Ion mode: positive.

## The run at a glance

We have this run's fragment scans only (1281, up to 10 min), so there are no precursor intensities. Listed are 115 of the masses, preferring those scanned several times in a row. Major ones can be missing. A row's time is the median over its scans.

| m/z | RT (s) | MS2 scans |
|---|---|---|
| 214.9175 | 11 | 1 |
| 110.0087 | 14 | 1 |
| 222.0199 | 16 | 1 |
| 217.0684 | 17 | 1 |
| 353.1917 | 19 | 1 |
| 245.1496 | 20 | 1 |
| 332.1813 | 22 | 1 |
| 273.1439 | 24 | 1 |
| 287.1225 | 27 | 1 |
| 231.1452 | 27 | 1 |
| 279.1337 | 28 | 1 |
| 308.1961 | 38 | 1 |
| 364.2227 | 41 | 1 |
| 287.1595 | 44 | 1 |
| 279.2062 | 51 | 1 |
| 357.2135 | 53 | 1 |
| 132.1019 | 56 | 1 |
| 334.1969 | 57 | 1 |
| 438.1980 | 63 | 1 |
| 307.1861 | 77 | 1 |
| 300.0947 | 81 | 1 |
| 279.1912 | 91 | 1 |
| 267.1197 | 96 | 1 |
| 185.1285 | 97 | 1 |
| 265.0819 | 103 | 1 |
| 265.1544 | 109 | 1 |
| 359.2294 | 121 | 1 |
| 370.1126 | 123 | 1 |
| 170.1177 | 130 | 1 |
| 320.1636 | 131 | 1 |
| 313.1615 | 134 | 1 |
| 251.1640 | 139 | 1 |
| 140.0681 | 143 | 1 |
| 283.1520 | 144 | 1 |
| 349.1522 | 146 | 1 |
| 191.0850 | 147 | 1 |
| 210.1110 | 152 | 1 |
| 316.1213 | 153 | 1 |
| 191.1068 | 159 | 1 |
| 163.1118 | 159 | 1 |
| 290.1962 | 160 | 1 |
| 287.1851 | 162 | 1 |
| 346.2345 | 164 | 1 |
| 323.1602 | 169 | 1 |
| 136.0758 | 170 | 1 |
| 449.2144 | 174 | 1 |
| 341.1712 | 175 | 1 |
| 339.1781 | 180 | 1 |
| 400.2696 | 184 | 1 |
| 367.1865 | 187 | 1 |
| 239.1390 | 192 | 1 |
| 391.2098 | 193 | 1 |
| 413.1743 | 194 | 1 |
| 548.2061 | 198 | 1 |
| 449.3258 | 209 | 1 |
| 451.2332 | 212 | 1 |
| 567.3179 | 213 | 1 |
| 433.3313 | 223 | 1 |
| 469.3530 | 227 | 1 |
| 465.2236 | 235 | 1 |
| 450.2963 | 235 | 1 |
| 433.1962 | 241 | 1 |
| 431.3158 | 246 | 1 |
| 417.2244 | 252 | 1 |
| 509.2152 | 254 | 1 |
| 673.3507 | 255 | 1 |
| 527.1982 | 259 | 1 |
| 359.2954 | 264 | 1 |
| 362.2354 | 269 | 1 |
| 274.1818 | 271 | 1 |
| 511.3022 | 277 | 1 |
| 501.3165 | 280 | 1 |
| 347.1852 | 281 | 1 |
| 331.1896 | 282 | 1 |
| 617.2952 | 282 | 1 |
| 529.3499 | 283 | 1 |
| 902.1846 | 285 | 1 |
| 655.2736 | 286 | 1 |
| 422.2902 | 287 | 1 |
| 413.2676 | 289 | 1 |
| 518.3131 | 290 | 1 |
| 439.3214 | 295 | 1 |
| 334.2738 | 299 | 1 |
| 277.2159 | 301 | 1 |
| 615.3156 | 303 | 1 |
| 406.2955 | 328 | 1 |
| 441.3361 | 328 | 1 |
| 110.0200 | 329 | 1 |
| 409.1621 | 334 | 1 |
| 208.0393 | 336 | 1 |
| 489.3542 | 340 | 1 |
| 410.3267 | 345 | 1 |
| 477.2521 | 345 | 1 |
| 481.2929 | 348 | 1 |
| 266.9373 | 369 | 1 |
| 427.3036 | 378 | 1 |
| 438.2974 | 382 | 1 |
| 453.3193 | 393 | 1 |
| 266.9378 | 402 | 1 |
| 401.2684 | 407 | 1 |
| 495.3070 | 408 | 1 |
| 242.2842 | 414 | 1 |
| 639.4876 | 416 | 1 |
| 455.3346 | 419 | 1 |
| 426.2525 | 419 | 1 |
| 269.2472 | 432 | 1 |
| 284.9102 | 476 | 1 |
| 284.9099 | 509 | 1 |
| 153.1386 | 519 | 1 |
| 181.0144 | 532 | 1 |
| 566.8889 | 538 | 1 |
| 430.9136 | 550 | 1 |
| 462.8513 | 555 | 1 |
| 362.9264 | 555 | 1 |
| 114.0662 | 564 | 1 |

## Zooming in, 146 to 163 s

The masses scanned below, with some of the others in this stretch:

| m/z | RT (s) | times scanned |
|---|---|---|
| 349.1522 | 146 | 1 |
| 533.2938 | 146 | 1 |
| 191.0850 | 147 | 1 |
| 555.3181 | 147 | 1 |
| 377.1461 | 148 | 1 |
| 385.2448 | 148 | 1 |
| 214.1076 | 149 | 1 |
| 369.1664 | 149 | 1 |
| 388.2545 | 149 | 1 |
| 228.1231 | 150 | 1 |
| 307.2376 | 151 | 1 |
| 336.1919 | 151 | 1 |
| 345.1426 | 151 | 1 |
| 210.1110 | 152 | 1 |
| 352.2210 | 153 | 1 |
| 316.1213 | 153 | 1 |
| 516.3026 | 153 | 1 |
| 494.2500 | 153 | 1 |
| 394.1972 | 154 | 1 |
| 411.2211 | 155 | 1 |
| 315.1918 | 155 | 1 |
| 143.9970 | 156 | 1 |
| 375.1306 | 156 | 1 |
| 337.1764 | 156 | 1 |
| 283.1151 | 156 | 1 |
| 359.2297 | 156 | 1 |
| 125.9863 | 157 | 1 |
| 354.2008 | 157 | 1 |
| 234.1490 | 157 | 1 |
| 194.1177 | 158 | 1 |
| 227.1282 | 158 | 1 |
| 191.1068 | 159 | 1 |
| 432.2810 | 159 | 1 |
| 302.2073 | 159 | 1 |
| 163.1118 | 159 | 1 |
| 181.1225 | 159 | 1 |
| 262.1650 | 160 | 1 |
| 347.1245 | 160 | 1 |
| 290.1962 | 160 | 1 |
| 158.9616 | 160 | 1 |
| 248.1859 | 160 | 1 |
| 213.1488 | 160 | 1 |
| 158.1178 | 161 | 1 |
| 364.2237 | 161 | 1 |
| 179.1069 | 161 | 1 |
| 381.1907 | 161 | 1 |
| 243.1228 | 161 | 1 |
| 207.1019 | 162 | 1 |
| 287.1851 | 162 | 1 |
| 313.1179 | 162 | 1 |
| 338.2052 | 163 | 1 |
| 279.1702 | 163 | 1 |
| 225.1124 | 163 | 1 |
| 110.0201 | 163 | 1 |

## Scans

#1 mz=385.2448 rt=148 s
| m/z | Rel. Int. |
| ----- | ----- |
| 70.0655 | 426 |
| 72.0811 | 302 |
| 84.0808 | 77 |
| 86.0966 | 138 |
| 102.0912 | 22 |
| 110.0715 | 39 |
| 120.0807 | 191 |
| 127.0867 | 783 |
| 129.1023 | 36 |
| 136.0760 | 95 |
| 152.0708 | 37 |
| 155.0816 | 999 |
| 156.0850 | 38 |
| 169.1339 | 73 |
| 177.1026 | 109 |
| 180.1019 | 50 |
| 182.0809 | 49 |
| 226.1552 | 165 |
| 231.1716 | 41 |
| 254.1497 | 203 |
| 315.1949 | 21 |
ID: Likely formula C18H32N4O5 ([M+H]+, ion C18H33N4O5+). Confidence 0.95. Likely class: Polypeptides.
Ranked candidates for C18H32N4O5 [M+H]+:
  CC(C)CC(NC(=O)C(NC(=O)CNC(=O)C1CCCN1)C(C)C)C(=O)O (in silico) (10%)
  CCC(C)C(NC(=O)C(NC(=O)CNC(=O)C1CCCN1)C(C)C)C(=O)O (in silico) (7%)
  none of these (83%)
Fragment ions:
  70.0655: C4H8N+
  72.0811: C4H10N+
  84.0808: C5H10N+
  86.0966: C5H12N+
  120.0807: C8H10N+
  127.0867: C6H11N2O+
  136.0760: C8H10NO+
  155.0816: C7H11N2O2+
  169.1339: C9H17N2O+
  177.1026: C10H13N2O+
  180.1019: C10H14NO2+
  182.0809: C9H12NO3+
  226.1552: C11H20N3O2+ (loss of C7H13NO3)
  254.1497: C12H20N3O3+ (loss of C6H13NO2)

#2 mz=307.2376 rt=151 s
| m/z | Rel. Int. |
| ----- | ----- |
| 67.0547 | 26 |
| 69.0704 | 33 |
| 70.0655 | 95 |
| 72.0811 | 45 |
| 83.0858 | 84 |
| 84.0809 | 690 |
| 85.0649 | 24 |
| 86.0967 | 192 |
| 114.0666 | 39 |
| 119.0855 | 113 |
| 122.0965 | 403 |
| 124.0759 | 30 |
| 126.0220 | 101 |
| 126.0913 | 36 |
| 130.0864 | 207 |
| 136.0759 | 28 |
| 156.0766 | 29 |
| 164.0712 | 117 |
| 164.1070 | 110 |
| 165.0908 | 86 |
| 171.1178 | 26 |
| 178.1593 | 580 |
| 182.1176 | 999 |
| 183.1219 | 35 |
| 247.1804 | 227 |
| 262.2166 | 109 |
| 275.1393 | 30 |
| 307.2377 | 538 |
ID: Likely formula C18H30N2O2 ([M+H]+, ion C18H31N2O2+). Confidence 0.80.
Ranked candidates for C18H30N2O2 [M+H]+:
  O=C(COCC12CCCC1CN(C1CCC1)C2)N1CCCC1 (31%)
  none of these (69%)
Fragment ions:
  70.0655: C4H8N+
  72.0811: C4H10N+
  83.0858: C6H11+
  84.0809: C5H10N+
  86.0967: C5H12N+
  119.0855: C9H11+ (loss of C9H20N2O2)
  122.0965: C8H12N+ (loss of C10H19NO2)
  130.0864: C6H12NO2+ (loss of C12H19N)
  164.0712: C9H10NO2+ (loss of C9H21N)
  164.1070: C10H14NO+ (loss of C8H17NO)
  165.0908: C10H13O2+ (loss of C8H18N2)
  178.1593: C12H20N+ (loss of C6H11NO2)
  182.1176: C10H16NO2+ (loss of C8H15N)
  247.1804: C15H23N2O+ (loss of C3H8O)
  262.2166: C17H28NO+ (loss of CH3NO)
  307.2377: C18H31N2O2+ precursor

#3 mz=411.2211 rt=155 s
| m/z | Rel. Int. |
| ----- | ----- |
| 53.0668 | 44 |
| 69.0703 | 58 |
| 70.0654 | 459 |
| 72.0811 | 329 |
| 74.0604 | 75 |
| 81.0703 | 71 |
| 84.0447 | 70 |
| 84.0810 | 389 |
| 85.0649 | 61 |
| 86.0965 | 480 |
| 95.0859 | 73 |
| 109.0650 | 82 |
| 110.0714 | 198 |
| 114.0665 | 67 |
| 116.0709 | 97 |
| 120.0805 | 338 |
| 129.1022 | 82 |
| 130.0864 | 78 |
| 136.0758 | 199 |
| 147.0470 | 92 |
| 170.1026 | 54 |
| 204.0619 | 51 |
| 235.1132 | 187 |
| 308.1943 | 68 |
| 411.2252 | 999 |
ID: Fragments with one fitting formula: 136.0758 C8H10NO+, 130.0864 C6H12NO2+, 129.1022 C6H13N2O+, 120.0805 C8H10N+, 116.0709 C5H10NO2+, 114.0665 C4H8N3O+, 110.0714 C5H8N3+, 109.0650 C7H9O+, 95.0859 C7H11+, 86.0965 C5H12N+, 85.0649 C5H9O+, 84.0810 C5H10N+, 84.0447 C4H6NO+, 81.0703 C6H9+, 74.0604 C3H8NO+, 72.0811 C4H10N+, 70.0654 C4H8N+, 69.0703 C5H9+.

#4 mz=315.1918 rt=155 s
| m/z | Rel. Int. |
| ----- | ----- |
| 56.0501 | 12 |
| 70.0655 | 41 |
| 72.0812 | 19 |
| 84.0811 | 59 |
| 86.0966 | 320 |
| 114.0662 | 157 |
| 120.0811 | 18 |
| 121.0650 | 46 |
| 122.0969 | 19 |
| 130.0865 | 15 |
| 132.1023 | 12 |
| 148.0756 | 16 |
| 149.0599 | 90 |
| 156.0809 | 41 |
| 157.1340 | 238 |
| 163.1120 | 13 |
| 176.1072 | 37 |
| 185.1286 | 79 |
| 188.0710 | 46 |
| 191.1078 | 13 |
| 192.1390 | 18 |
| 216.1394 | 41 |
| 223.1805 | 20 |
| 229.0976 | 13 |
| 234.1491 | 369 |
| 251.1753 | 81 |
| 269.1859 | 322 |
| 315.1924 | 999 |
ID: Best ion formula, uncertain: C15H27N2O5+. Confidence 0.70. Likely class: Carboxylic acids and derivatives.
Fragment ions:
  70.0655: C4H8N+
  72.0812: C4H10N+
  84.0811: C5H10N+
  86.0966: C5H12N+
  120.0811: C8H10N+ (loss of C7H17NO5)
  121.0650: C8H9O+ (loss of C7H18N2O4)
  122.0969: C8H12N+ (loss of C7H15NO5)
  148.0756: C9H10NO+
  149.0599: C9H9O2+
  156.0809: C11H10N+
  157.1340: C8H17N2O+ (loss of C7H10O4)
  185.1286: C9H17N2O2+ (loss of C6H10O3)
  192.1390: C12H18NO+ (loss of C3H9NO4)
  216.1394: C14H18NO+
  223.1805: C13H23N2O+ (loss of C2H4O4)
  234.1491: C14H20NO2+
  251.1753: C14H23N2O2+ (loss of CH2O2 + H2O)
  269.1859: C14H25N2O3+ (loss of CH2O2)
  315.1924: C15H27N2O5+ precursor

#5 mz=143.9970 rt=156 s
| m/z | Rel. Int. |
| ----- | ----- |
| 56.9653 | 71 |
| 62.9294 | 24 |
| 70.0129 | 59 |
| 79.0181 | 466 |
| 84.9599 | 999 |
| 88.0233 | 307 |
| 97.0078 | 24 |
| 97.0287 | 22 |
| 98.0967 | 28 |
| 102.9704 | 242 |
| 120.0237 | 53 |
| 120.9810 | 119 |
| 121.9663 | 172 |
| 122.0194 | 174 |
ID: Reads as inorganic or metal-containing ion. This scan alone may not settle the call. Confidence 0.78.

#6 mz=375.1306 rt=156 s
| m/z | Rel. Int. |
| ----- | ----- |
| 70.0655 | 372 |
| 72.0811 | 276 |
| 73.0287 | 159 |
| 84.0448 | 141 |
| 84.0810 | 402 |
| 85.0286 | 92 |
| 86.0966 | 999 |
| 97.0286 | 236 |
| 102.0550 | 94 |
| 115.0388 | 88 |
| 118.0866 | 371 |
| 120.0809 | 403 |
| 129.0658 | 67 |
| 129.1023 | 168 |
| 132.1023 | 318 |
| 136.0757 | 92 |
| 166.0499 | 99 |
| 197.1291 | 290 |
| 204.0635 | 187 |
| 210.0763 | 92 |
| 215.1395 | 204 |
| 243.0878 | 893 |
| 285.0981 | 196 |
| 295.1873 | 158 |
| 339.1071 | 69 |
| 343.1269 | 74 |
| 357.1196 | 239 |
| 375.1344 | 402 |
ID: Best ion formula, uncertain: C17H19N4O6+. Confidence 0.68.
Ranked candidates for C17H18N4O6 [M+H]+:
  Vitamin B2 aldehyde, Cc1cc2nc3c(=O)[nH]c(=O)nc-3n(CC(O)C(O)C(O)C=O)c2cc1C (41%)
  Cc1cc2nc3c(=O)[nH]c(=O)nc-3n(CC3OC(O)C(O)C3O)c2cc1C (11%)
  Cc1cc2nc3c(=O)[nH]c(=O)nc-3n(C3OCC(O)C(O)C3O)c2cc1C (6%)
  none of these (42%)
Fragment ions:
  70.0655: C4H8N+
  72.0811: C4H10N+
  73.0287: C3H5O2+
  84.0448: C4H6NO+
  84.0810: C5H10N+
  85.0286: C4H5O2+
  86.0966: C5H12N+
  97.0286: C5H5O2+
  102.0550: C4H8NO2+
  115.0388: C5H7O3+
  118.0866: C5H12NO2+
  120.0809: C8H10N+
  129.0658: C5H9N2O2+
  129.1023: C6H13N2O+
  136.0757: C8H10NO+
  166.0499: C8H8NO3+
  210.0763: C10H12NO4+ (loss of C7H7N3O2)
  243.0878: C12H11N4O2+ (loss of C5H8O4)
  285.0981: C14H13N4O3+ (loss of C3H6O3)
  357.1196: C17H17N4O5+ (loss of H2O)
  375.1344: C17H19N4O6+ precursor

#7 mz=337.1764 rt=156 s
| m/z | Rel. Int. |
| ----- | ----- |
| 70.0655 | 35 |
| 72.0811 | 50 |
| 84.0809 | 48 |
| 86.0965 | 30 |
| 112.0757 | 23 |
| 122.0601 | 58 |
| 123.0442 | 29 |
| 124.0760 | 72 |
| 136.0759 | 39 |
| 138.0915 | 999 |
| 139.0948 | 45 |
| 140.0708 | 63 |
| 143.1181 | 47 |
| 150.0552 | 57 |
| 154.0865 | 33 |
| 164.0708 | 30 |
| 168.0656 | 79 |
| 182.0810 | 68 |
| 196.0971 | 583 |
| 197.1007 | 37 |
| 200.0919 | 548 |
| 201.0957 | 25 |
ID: Tentative formulas, best first: C17H25N2O5+, score 0.88. The first would be C17H24N2O5 as [M+H]+. If C17H25N2O5+: fragment formulas: 200.0919 C9H14NO4+, 196.0971 C10H14NO3+, 182.0810 C9H12NO3+, 168.0656 C8H10NO3+, 150.0552 C8H8NO2+, 143.1181 C7H15N2O+, 140.0708 C7H10NO2+, 138.0915 C8H12NO+, 124.0760 C7H10NO+, 122.0601 C7H8NO+, 84.0809 C5H10N+, 72.0811 C4H10N+.

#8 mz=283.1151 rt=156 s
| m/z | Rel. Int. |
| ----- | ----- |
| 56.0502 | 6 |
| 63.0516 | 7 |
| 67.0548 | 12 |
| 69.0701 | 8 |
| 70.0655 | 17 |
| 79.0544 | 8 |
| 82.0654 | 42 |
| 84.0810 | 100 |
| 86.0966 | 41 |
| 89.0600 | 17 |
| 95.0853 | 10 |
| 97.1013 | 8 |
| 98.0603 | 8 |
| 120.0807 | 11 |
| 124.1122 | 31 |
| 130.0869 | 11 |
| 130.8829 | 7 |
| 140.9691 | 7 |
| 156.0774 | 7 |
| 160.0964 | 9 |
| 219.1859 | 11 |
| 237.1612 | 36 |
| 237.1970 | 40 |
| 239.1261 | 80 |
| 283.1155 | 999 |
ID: Losses from the precursor: CO2 to 239.1261. Fragments with one fitting formula: 124.1122 C8H14N+, 120.0807 C8H10N+, 98.0603 C5H8NO+, 97.1013 C7H13+, 95.0853 C7H11+, 89.0600 C4H9O2+, 86.0966 C5H12N+, 84.0810 C5H10N+, 82.0654 C5H8N+, 79.0544 C6H7+, 70.0655 C4H8N+, 69.0701 C5H9+, 67.0548 C5H7+, 56.0502 C3H6N+.

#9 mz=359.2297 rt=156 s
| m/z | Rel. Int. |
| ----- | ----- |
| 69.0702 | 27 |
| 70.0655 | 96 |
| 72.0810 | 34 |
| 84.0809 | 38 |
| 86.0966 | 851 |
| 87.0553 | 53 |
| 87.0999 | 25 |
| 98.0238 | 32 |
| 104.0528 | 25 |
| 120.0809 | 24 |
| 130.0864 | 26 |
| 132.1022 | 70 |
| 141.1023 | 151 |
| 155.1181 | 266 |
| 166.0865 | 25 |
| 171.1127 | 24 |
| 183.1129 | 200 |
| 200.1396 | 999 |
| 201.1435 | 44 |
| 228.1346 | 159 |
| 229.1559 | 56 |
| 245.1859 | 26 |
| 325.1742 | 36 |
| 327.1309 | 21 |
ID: Tentatively Asn-Leu-Ile, CCC(C)C(NC(=O)C(CC(C)C)NC(=O)C(N)CC(N)=O)C(=O)O or a related isomer (C16H30N4O5, [M+H]+). Confidence 0.52. Likely class: Polypeptides.
Fragment ions:
  70.0655: C4H8N+
  86.0966: C5H12N+
  87.0553: C3H7N2O+
  132.1022: C6H14NO2+
  141.1023: C7H13N2O+
  155.1181: C8H15N2O+
  183.1129: C9H15N2O2+ (loss of C7H16N2O3)
  200.1396: C9H18N3O2+ (loss of C7H13NO3)
  228.1346: C10H18N3O3+ (loss of C6H13NO2)

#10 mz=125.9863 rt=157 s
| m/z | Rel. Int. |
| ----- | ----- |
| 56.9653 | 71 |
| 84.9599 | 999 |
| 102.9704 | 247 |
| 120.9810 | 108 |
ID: Reads as calcium adduct ion (CaC3H4NO2+). Confidence 0.65.

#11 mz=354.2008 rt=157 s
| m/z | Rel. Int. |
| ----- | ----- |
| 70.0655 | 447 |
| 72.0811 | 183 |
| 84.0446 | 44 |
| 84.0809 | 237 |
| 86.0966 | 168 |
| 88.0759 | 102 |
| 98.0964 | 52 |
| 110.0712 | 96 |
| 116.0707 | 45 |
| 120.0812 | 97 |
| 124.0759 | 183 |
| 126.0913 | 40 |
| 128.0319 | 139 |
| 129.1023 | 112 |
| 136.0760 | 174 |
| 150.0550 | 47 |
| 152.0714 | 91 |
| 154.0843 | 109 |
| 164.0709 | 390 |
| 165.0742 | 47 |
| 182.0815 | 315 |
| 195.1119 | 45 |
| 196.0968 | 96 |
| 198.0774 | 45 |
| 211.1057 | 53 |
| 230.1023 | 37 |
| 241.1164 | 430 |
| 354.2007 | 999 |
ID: Best ion formula, uncertain: C15H29N3NaO5+. Another ion of the same compound would help confirm this. Confidence 0.55.
Fragment ions:
  70.0655: C4H8N+
  72.0811: C4H10N+
  84.0446: C4H6NO+
  84.0809: C5H10N+
  86.0966: C5H12N+
  88.0759: C4H10NO+
  98.0964: C6H12N+
  110.0712: C5H8N3+
  116.0707: C5H10NO2+
  120.0812: C8H10N+
  124.0759: C7H10NO+
  126.0913: C7H12NO+
  128.0319: C3H7NNaO3+
  129.1023: C6H13N2O+
  136.0760: C8H10NO+
  150.0550: C8H8NO2+
  152.0714: C8H10NO2+
  154.0843: C6H13NNaO2+
  164.0709: C9H10NO2+
  182.0815: C9H12NO3+
  196.0968: C10H14NO3+
  211.1057: C8H16N2NaO3+ (loss of C7H13NO2)
  230.1023: C10H16NO5+ (loss of C5H13N2Na)
  241.1164: C9H18N2NaO4+ (loss of C6H11NO)
  354.2007: C15H29N3NaO5+ precursor

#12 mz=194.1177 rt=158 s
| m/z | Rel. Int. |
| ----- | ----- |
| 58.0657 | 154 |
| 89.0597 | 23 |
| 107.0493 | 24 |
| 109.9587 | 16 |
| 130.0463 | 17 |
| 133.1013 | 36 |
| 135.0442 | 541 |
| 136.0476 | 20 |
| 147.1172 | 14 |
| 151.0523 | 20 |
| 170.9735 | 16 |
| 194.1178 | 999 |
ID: [M]+ of C11H16NO2; best candidate, uncertain: (4-carboxyphenyl)methyl-trimethylazanium, C[N+](C)(C)Cc1ccc(C(=O)O)cc1. Confidence 0.56.
Ranked candidates for C11H16NO2 [M]+:
  (4-carboxyphenyl)methyl-trimethylazanium, C[N+](C)(C)Cc1ccc(C(=O)O)cc1 (56%)
  (3-carboxyphenyl)methyl-trimethylazanium, C[N+](C)(C)Cc1cccc(C(=O)O)c1 (6%)
  none of these (38%)
Fragment ions:
  58.0657: C3H8N+ (loss of C8H8O2)
  107.0493: C7H7O+ (loss of C4H9NO)
  133.1013: C10H13+ (loss of CH3NO2)
  135.0442: C8H7O2+ (loss of C3H9N)
  194.1178: C11H16NO2+ precursor

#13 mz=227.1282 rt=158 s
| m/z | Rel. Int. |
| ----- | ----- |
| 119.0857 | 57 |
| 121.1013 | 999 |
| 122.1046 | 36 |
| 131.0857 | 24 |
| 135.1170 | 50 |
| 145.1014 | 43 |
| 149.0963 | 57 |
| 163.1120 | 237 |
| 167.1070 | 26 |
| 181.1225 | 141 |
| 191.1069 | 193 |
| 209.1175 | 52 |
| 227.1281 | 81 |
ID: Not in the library, but it fragments like 2-Methyl-3-methoxy-4-phenylbutyric acid (COC(Cc1ccccc1)C(C)C(=O)O) offset by +18.0106 = +H2O. 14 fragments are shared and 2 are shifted. That gives C12H19O4+. Reads as water added: a hydrated form, or a less dehydrated ion of the same compound. Treat the relationship as a lead only.
Fragment ions:
  119.0857: C9H11+ (loss of C3H8O4)
  121.1013: C9H13+ (loss of C3H6O4)
  131.0857: C10H11+
  135.1170: C10H15+ (loss of C2H4O4)
  145.1014: C11H13+
  149.0963: C10H13O+ (loss of C2H6O3)
  163.1120: C11H15O+ (loss of CH2O2 + H2O)
  167.1070: C10H15O2+ (loss of C2H4O2)
  181.1225: C11H17O2+ (loss of CH2O2)
  191.1069: C12H15O2+ (loss of 2 H2O)
  209.1175: C12H17O3+ (loss of H2O)
  227.1281: C12H19O4+ precursor

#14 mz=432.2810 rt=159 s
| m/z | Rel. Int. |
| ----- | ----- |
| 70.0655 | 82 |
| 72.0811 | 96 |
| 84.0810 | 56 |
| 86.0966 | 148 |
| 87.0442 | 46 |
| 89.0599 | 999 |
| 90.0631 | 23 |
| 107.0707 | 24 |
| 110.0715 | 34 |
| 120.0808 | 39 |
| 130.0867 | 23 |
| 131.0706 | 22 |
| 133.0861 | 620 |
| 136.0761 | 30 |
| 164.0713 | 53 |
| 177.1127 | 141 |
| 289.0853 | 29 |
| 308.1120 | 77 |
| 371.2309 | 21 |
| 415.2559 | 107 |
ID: [M+NH4]+ of C18H38O10, probably Nonaethylene glycol, OCCOCCOCCOCCOCCOCCOCCOCCOCCO. Confidence 0.83. Likely class: Organooxygen compounds.
Ranked candidates for C18H38O10 [M+NH4]+:
  Nonaethylene glycol, OCCOCCOCCOCCOCCOCCOCCOCCOCCO (83%)
  none of these (17%)
Fragment ions:
  87.0442: C4H7O2+
  89.0599: C4H9O2+
  133.0861: C6H13O3+
  164.0713: C9H10NO2+
  177.1127: C8H17O4+

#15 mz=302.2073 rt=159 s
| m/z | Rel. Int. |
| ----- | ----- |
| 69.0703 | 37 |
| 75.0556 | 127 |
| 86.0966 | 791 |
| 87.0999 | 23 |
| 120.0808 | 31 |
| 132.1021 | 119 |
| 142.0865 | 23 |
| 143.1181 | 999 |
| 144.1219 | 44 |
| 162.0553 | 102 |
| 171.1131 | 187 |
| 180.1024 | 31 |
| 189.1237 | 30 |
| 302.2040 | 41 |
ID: Likely formula C14H27N3O4 ([M+H]+, ion C14H28N3O4+). Confidence 0.99.
Ranked candidates for C14H27N3O4 [M+H]+:
  Gly-Ile-Ile, CCC(C)C(NC(=O)C(NC(=O)CN)C(C)CC)C(=O)O (17%)
  Gly-Leu-Ile, CCC(C)C(NC(=O)C(CC(C)C)NC(=O)CN)C(=O)O (5%)
  Gly-Ile-Leu, CCC(C)C(NC(=O)CN)C(=O)NC(CC(C)C)C(=O)O (4%)
  none of these (74%)
Fragment ions:
  75.0556: C2H7N2O+
  86.0966: C5H12N+
  132.1021: C6H14NO2+ (loss of C8H14N2O2)
  143.1181: C7H15N2O+ (loss of C7H13NO3)
  162.0553: C9H8NO2+
  171.1131: C8H15N2O2+ (loss of C6H13NO2)

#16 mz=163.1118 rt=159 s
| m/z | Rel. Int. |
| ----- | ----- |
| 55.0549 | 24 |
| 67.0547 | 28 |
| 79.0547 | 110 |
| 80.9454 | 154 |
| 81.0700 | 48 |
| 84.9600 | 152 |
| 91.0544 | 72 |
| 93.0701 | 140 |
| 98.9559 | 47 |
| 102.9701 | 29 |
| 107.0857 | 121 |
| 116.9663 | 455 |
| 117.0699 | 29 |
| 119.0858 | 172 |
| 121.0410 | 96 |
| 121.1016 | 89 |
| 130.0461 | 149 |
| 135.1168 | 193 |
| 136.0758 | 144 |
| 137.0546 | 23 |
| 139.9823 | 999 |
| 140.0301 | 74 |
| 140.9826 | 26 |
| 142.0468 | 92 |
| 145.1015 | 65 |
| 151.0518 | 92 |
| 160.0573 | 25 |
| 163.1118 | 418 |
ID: Best ion formula, uncertain: C11H15O+. Much of the strong signal is not assigned to this ion.

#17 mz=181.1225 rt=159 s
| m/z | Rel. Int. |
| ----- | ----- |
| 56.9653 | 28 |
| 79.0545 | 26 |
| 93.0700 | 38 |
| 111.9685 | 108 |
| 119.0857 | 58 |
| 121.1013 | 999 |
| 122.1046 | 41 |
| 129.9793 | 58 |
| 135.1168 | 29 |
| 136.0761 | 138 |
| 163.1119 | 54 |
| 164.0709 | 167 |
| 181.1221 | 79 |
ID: Likely formula C11H16O2 ([M+H]+, ion C11H17O2+). This scan alone may not settle the call. Confidence 0.72.
Fragment ions:
  119.0857: C9H11+ (loss of C2H6O2)
  121.1013: C9H13+ (loss of C2H4O2)
  163.1119: C11H15O+ (loss of H2O)
  181.1221: C11H17O2+ precursor

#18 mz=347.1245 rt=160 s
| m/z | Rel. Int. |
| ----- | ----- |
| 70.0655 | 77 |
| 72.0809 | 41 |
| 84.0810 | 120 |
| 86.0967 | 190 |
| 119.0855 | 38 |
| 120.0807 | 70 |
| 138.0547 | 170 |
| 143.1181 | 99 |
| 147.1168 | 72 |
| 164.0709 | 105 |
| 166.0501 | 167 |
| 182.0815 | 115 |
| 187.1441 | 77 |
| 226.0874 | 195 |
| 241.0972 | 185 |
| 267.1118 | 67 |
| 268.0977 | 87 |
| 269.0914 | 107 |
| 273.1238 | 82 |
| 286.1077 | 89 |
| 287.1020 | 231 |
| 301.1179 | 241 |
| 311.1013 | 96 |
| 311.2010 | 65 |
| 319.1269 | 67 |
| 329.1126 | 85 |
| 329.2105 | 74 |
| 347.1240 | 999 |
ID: Likely formula C17H18N2O6 ([M+H]+, ion C17H19N2O6+). Confidence 0.75.
Fragment ions:
  70.0655: C4H8N+
  72.0809: C4H10N+
  84.0810: C5H10N+
  86.0967: C5H12N+
  119.0855: C9H11+
  120.0807: C8H10N+
  138.0547: C7H8NO2+
  147.1168: C11H15+
  164.0709: C9H10NO2+ (loss of C8H9NO4)
  166.0501: C8H8NO3+ (loss of C9H11NO3)
  182.0815: C9H12NO3+ (loss of C8H7NO3)
  226.0874: C14H12NO2+ (loss of C3H7NO4)
  241.0972: C14H13N2O2+ (loss of C3H6O4)
  268.0977: C16H14NO3+ (loss of CH5NO3)
  269.0914: C15H13N2O3+ (loss of C2H6O3)
  273.1238: C15H17N2O3+ (loss of C2H2O3)
  286.1077: C16H16NO4+ (loss of CH3NO2)
  287.1020: C15H15N2O4+ (loss of C2H4O2)
  301.1179: C16H17N2O4+ (loss of CH2O2)
  329.1126: C17H17N2O5+ (loss of H2O)
  347.1240: C17H19N2O6+ precursor

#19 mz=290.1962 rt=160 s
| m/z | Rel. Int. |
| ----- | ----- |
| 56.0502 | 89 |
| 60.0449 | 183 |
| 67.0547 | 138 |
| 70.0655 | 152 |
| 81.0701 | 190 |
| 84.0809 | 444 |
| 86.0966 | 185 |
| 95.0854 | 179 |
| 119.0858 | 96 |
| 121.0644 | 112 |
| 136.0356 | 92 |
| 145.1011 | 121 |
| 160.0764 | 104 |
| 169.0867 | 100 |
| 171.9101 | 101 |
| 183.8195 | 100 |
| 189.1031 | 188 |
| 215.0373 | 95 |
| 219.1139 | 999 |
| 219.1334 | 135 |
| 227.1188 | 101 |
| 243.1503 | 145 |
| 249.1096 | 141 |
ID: Fragments with one fitting formula: 95.0854 C7H11+, 86.0966 C5H12N+, 84.0809 C5H10N+, 81.0701 C6H9+, 70.0655 C4H8N+, 67.0547 C5H7+, 60.0449 C2H6NO+, 56.0502 C3H6N+.

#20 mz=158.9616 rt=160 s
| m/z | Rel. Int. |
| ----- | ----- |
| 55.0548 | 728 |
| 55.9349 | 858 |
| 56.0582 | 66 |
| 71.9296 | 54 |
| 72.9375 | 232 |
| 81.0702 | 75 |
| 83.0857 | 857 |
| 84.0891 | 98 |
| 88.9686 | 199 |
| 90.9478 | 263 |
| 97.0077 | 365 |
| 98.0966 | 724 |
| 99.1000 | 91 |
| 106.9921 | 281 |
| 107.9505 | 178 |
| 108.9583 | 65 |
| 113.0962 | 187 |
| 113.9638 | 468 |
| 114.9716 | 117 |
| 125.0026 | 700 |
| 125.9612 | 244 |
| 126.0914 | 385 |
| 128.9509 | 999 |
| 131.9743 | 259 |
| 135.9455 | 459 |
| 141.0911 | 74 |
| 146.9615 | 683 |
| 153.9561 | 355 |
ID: Reads as salt cluster ion. Confidence 0.80.

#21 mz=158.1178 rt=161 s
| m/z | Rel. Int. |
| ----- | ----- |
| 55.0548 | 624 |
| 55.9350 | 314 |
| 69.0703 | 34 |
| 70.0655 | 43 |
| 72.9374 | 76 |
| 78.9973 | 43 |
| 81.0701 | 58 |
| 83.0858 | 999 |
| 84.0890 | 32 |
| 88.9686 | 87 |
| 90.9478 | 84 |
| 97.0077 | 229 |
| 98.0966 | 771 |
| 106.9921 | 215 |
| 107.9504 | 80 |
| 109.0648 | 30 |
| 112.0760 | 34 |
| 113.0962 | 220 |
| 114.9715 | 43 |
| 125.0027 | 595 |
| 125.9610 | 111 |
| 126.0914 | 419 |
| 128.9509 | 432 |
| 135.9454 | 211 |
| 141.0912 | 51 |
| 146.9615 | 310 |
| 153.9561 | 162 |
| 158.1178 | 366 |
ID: Likely formula C8H15NO2 ([M+H]+, ion C8H16NO2+). Confidence 0.84.
Fragment ions:
  55.0548: C4H7+ (loss of C4H9NO2)
  70.0655: C4H8N+ (loss of C4H8O2)
  81.0701: C6H9+ (loss of C2H7NO2)
  83.0858: C6H11+ (loss of C2H5NO2)
  98.0966: C6H12N+ (loss of C2H4O2)
  113.0962: C7H13O+ (loss of CH3NO)
  126.0914: C7H12NO+ (loss of CH4O)
  141.0912: C8H13O2+ (loss of NH3)
  158.1178: C8H16NO2+ precursor

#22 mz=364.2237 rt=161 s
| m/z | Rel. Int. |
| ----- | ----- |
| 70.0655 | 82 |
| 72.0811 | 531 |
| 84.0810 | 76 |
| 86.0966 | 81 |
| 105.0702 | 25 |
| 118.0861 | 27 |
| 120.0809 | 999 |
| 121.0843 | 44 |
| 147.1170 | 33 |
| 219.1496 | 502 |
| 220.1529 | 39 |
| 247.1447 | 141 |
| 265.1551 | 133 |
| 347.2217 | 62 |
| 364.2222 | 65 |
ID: Tentatively Val-Phe-Val, CC(C)C(N)C(=O)NC(Cc1ccccc1)C(=O)NC(C(=O)O)C(C)C or a related isomer (C19H29N3O4, [M+H]+). Confidence 0.52. Likely class: Polypeptides.
Fragment ions:
  70.0655: C4H8N+
  72.0811: C4H10N+
  84.0810: C5H10N+
  86.0966: C5H12N+
  120.0809: C8H10N+
  219.1496: C13H19N2O+ (loss of C6H11NO3)
  247.1447: C14H19N2O2+ (loss of C5H11NO2)
  265.1551: C14H21N2O3+ (loss of C5H9NO)
  364.2222: C19H30N3O4+ precursor

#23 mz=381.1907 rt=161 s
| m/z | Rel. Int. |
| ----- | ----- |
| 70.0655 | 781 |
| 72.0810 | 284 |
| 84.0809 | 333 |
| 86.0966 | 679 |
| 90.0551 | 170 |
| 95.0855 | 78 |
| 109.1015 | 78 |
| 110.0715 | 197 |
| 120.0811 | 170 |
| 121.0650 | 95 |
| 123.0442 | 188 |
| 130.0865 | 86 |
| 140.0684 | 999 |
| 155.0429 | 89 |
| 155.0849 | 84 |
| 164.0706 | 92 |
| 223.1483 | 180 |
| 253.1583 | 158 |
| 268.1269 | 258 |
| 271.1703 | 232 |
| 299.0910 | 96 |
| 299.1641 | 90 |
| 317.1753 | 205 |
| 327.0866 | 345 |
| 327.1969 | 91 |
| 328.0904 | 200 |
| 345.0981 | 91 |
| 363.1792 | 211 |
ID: Losses from the precursor: CH2O2 + H2O to 317.1753. Fragments with one fitting formula: 130.0865 C6H12NO2+, 123.0442 C7H7O2+, 121.0650 C8H9O+, 120.0811 C8H10N+, 110.0715 C5H8N3+, 109.1015 C8H13+, 95.0855 C7H11+, 90.0551 C3H8NO2+, 86.0966 C5H12N+, 84.0809 C5H10N+, 72.0810 C4H10N+, 70.0655 C4H8N+.

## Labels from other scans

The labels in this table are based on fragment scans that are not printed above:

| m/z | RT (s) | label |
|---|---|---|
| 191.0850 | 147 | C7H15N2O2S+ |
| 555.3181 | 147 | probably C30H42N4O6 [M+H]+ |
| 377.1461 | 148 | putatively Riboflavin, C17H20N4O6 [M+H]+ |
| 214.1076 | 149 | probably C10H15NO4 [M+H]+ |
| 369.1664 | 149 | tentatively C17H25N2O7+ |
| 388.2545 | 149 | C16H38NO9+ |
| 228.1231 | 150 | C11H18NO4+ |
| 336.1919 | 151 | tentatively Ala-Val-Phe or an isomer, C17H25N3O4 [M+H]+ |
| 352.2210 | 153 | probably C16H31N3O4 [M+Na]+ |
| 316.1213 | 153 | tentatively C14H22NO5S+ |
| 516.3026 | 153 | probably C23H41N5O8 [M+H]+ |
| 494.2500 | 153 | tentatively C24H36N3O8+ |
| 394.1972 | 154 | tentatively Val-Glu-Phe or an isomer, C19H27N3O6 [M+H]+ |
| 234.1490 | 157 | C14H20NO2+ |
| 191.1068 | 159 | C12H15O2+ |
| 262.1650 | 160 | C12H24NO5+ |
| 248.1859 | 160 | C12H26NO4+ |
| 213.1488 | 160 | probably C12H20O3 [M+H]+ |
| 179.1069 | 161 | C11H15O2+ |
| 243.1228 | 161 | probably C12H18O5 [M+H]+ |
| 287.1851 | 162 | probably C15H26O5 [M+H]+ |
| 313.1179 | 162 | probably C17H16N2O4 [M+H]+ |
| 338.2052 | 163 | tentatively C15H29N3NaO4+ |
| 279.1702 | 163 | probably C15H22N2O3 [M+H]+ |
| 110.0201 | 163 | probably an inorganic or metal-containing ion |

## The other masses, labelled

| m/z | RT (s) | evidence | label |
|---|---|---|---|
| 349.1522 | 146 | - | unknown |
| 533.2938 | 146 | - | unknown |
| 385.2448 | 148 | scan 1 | probably C18H32N4O5 [M+H]+ |
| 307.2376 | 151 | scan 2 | probably C18H30N2O2 [M+H]+ |
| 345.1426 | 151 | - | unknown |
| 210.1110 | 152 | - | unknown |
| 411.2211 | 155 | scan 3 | unknown |
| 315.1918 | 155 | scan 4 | tentatively C15H27N2O5+ |
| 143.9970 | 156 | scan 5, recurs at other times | probably an inorganic or metal-containing ion (perhaps background, or a peak's tail) |
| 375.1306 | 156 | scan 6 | tentatively C17H19N4O6+ |
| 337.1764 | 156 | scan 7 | unknown |
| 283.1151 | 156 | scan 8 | unknown |
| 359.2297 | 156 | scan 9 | tentatively Asn-Leu-Ile or an isomer, C16H30N4O5 [M+H]+ |
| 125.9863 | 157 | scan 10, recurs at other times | probably a calcium adduct ion (perhaps background, or a peak's tail) |
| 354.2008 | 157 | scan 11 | tentatively C15H29N3NaO5+ |
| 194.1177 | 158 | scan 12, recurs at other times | tentatively (4-carboxyphenyl)methyl-trimethylazanium, C11H16NO2 [M]+, usually a lab contaminant (perhaps background, or a peak's tail) |
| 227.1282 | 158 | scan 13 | C12H19O4+ |
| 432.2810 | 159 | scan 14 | likely Nonaethylene glycol, C18H38O10 [M+NH4]+, usually a lab contaminant |
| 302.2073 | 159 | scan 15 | probably C14H27N3O4 [M+H]+ |
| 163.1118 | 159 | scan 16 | tentatively C11H15O+ (the spectrum may be mixed) |
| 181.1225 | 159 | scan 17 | probably C11H16O2 [M+H]+ |
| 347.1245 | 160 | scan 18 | probably C17H18N2O6 [M+H]+ |
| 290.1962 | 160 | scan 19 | unknown |
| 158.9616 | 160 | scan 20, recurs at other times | probably a salt cluster ion (perhaps background, or a peak's tail) |
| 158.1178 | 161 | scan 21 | probably C8H15NO2 [M+H]+ |
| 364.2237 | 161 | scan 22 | tentatively Val-Phe-Val or an isomer, C19H29N3O4 [M+H]+ |
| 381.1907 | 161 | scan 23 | unknown |
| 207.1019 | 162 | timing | probably [M+H-2H2O]+ of the molecule that gives 243.1228 (C12H18O5) |
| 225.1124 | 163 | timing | probably [M+H-H2O]+ of the molecule that gives 243.1228 (C12H18O5) |

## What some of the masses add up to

- At 161 s, 3 masses probably come from one molecule, C12H18O5: 243.1228 [M+H]+, 225.1124 [M+H-H2O]+ and 207.1019 [M+H-2H2O]+.